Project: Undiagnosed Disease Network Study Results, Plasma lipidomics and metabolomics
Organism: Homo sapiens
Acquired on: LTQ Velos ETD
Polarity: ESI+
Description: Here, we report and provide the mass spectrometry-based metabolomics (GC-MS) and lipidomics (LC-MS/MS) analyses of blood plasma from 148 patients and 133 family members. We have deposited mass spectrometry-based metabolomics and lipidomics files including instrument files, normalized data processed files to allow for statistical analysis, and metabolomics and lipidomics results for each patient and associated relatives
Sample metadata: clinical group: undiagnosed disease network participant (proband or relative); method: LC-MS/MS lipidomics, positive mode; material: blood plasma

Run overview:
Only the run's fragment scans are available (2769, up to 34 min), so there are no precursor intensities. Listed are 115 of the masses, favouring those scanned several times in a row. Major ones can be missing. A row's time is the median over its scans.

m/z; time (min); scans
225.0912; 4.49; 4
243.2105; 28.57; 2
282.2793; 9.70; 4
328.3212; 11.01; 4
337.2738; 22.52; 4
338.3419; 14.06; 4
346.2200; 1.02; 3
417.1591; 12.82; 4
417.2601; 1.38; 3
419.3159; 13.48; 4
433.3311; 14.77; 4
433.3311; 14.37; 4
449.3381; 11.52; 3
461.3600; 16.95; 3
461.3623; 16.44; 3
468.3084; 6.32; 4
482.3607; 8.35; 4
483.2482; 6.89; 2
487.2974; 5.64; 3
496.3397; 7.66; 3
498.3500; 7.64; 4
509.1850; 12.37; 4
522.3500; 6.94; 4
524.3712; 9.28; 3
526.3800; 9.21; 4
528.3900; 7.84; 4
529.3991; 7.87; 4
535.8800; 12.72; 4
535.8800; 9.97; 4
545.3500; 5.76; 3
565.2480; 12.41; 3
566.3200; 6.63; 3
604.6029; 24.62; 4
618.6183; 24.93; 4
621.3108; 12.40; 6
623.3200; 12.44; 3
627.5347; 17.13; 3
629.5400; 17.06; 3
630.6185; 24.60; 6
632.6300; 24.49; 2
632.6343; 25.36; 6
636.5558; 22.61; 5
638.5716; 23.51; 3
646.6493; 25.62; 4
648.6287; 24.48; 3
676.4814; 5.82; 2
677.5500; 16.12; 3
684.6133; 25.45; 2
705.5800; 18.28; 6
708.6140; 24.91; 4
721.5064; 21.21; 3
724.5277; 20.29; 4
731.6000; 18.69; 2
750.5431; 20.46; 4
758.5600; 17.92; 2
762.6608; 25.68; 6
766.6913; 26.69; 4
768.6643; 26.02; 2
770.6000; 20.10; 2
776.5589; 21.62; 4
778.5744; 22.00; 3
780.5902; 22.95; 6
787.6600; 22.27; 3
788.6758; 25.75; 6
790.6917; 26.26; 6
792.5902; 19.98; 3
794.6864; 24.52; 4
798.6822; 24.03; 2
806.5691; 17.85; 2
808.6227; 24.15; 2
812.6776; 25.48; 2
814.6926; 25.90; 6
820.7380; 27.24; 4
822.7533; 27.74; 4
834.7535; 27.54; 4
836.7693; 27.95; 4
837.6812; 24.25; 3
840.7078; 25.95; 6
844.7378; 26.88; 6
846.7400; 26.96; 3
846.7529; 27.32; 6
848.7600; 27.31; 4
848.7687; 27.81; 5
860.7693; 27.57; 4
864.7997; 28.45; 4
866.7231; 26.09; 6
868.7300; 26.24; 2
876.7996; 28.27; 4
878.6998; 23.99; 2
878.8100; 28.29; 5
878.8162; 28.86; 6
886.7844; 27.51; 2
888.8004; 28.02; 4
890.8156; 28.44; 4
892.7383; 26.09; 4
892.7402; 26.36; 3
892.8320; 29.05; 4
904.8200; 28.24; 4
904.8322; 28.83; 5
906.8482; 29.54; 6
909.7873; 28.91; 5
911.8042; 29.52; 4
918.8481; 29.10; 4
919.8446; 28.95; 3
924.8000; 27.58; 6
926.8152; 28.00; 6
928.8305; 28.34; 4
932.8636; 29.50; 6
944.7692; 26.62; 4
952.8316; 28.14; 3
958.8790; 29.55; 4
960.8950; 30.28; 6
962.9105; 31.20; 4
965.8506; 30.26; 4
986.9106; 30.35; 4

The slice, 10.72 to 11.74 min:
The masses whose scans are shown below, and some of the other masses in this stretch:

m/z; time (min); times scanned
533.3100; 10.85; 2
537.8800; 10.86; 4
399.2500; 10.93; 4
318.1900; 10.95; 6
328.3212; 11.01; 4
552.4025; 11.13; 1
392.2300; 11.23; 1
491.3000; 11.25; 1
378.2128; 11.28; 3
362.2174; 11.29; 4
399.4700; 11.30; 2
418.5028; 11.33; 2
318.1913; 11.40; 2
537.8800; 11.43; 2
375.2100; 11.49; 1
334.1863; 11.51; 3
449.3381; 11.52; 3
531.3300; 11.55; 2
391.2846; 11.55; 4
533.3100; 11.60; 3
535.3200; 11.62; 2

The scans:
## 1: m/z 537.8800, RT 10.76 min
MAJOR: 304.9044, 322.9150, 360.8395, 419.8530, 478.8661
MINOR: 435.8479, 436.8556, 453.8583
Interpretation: Reads as inorganic or metal-containing ion.

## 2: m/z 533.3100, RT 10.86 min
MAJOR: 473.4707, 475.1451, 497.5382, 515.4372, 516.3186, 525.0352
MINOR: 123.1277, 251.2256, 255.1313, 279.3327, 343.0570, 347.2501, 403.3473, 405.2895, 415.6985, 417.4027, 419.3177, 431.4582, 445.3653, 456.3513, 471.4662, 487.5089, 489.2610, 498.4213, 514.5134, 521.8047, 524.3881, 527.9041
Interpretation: Best ion formula, uncertain: C30H45O8+. A better scan would help confirm this.

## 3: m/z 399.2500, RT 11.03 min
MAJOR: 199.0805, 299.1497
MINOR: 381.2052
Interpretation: The ion is C18H40O7P+. A better scan would help confirm this. Some main peaks are unassigned, so the spectrum may be mixed.

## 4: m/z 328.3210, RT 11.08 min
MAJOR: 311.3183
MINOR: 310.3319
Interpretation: Best ion formula, uncertain: C20H42NO2+.
Possible structures for C20H41NO2 [M+H]+ (probability): 12% N,N-Dimethylsphingosine, CCCCCCCCCCCCCC=CC(O)C(CO)N(C)C; 3% 6-(tetradecylamino)hexanoic acid, CCCCCCCCCCCCCCNCCCCCC(=O)O; 85% not listed

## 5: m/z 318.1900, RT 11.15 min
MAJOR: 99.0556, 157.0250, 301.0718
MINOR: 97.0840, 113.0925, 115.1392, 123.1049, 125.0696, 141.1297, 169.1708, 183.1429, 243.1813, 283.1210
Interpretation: The ion is C15H28NO6+. A better scan would help confirm this. Some main peaks are unassigned, so the spectrum may be mixed.

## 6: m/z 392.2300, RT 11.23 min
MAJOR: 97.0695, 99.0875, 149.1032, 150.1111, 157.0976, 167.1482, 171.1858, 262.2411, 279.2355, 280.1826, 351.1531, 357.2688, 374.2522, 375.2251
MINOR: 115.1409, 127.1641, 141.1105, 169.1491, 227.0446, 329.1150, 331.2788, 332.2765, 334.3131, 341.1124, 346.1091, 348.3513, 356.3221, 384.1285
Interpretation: Fragments with one fitting formula: 171.1858 C10H23N2+, 157.0976 C7H13N2O2+. Formula: undetermined. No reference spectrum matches.

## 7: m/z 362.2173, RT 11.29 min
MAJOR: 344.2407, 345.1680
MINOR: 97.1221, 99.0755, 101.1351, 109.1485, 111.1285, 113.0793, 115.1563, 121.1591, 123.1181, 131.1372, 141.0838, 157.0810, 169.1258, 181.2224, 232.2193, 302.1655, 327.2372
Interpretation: The ion is C17H32NO7+. A better scan would help confirm this.

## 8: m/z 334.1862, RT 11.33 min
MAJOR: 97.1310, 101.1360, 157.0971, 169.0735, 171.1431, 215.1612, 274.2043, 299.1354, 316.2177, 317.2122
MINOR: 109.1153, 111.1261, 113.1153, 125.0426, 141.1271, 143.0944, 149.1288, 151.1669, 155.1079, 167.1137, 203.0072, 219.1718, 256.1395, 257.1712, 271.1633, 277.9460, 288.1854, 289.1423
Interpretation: Best ion formula, uncertain: C15H28NO7+. A better scan would help confirm this.

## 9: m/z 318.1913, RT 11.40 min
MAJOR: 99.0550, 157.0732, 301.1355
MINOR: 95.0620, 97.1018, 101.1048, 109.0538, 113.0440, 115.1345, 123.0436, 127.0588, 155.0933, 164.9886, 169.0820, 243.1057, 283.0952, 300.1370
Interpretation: The ion is C15H28NO6+. A better scan would help confirm this. Some main peaks are unassigned, so the spectrum may be mixed.

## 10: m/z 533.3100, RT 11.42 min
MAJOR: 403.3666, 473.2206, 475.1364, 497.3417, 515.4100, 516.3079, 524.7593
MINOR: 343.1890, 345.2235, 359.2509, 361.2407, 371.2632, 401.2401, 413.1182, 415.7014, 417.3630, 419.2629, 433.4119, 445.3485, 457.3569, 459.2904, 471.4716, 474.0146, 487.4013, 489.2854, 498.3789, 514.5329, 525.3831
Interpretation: Best ion formula, uncertain: C28H46NaO8+. A better scan would help confirm this.

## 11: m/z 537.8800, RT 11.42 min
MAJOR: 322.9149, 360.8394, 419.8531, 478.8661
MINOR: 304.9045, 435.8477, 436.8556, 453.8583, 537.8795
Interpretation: Reads as inorganic or metal-containing ion.

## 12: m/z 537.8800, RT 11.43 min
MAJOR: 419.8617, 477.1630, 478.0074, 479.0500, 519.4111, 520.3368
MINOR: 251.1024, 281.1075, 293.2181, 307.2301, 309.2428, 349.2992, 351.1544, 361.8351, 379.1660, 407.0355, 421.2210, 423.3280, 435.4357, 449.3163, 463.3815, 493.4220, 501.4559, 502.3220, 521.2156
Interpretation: Reads as inorganic or metal-containing ion. A better scan would help confirm this.

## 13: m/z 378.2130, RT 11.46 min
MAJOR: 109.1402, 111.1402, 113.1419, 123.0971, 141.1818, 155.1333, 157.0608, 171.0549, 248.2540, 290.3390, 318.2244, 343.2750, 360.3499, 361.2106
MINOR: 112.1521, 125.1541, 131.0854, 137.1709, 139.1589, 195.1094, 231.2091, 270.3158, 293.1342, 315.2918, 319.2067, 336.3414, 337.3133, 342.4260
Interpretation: Fragments with one fitting formula: 157.0608 C6H9N2O3+, 131.0854 C10H11+. Formula: undetermined. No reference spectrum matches.

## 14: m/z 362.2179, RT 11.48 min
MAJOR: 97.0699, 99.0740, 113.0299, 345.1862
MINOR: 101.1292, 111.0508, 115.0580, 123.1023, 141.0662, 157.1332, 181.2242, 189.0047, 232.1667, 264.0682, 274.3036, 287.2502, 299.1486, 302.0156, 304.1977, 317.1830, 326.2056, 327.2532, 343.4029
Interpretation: Best ion formula, uncertain: C17H32NO7+. A better scan would help confirm this.

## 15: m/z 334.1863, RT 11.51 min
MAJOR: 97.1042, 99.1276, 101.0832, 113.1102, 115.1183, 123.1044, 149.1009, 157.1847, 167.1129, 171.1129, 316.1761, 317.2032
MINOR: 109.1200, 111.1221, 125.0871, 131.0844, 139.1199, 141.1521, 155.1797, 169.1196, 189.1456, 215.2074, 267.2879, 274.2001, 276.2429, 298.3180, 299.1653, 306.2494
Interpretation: The ion is C15H28NO7+. A better scan would help confirm this.

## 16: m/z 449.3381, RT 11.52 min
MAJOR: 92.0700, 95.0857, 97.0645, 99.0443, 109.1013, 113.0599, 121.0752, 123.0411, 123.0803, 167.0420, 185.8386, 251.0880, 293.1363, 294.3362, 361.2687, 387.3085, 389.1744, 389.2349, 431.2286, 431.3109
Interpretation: Best ion formula, uncertain: C26H45N2O4+. A better scan would help confirm this.

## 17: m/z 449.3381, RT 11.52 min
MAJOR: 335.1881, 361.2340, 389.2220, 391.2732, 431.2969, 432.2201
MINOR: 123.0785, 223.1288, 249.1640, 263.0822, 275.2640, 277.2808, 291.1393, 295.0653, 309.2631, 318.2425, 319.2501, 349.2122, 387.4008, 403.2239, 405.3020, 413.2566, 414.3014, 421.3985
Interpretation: Best ion formula, uncertain: C26H45N2O4+. A better scan would help confirm this.

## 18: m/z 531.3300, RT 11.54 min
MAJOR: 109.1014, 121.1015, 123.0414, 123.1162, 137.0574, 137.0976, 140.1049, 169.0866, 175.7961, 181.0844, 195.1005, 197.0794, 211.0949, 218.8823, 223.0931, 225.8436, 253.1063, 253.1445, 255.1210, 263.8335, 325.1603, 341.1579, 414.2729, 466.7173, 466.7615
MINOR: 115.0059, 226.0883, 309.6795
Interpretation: Fragments with one fitting formula: 169.0866 C9H13O3+, 123.1162 C9H15+, 121.1015 C9H13+, 109.1014 C8H13+. Formula: undetermined. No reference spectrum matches.

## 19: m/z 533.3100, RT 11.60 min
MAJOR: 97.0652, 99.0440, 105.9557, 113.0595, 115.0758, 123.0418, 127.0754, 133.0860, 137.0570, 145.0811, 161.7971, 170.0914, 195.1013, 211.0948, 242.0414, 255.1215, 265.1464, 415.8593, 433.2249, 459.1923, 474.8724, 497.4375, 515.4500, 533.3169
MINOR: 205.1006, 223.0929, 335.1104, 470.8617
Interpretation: Best ion formula, uncertain: C30H45O8+. A better scan would help confirm this.

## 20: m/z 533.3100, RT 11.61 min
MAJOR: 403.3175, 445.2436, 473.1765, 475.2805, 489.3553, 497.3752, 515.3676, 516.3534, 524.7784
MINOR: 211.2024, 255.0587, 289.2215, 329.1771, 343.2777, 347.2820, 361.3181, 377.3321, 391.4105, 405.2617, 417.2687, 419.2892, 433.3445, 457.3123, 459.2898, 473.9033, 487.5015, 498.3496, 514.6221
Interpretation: Best ion formula, uncertain: C30H45O8+. A better scan would help confirm this.

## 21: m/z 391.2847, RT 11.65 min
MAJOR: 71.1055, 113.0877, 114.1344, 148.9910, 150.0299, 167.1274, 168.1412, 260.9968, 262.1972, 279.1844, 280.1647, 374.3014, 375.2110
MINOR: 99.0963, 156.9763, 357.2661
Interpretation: Best ion formula, uncertain: C24H39O4+. A better scan would help confirm this. Some main peaks are unassigned, so the spectrum may be mixed.

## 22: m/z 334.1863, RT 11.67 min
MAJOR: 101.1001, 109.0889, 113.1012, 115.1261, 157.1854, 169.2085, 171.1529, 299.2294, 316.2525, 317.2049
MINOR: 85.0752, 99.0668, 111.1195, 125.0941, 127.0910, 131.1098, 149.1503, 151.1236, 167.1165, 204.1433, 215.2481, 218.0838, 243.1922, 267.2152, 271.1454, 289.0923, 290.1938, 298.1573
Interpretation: Best ion formula, uncertain: C15H28NO7+. A better scan would help confirm this.

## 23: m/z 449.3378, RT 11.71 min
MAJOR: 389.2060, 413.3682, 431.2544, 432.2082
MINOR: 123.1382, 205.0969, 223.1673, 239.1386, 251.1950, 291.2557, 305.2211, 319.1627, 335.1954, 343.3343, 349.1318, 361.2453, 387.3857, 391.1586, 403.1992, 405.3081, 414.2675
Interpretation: Best ion formula, uncertain: C26H45N2O4+. A better scan would help confirm this.

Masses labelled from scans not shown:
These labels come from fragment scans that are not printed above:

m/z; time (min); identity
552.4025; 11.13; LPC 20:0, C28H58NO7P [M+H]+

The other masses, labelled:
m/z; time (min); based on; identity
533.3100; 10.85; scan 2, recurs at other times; tentatively C30H45O8+ (perhaps background, or a peak's tail)
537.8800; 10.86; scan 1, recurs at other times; probably an inorganic or metal-containing ion (perhaps background, or a peak's tail)
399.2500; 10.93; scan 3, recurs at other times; probably C18H40O7P+ (the spectrum may be mixed) (perhaps background, or a peak's tail)
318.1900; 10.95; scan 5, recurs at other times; probably C15H28NO6+ (the spectrum may be mixed) (perhaps background, or a peak's tail)
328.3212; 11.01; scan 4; tentatively C20H42NO2+
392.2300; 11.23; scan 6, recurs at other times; unknown (perhaps background, or a peak's tail)
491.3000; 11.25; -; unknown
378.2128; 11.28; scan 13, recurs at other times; unknown (perhaps background, or a peak's tail)
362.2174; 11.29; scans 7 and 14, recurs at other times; probably C17H32NO7+ (perhaps background, or a peak's tail)
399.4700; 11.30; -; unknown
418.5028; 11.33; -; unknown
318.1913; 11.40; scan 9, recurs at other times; probably C15H28NO6+ (the spectrum may be mixed) (perhaps background, or a peak's tail)
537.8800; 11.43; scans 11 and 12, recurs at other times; probably an inorganic or metal-containing ion (perhaps background, or a peak's tail)
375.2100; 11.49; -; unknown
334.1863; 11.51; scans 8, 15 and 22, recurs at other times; tentatively C15H28NO7+ (perhaps background, or a peak's tail)
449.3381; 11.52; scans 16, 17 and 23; tentatively C26H45N2O4+
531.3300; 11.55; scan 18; unknown
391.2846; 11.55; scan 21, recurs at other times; tentatively C24H39O4+ (the spectrum may be mixed) (perhaps background, or a peak's tail)
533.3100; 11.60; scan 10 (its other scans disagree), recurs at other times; tentatively C28H46NaO8+ (perhaps background, or a peak's tail)
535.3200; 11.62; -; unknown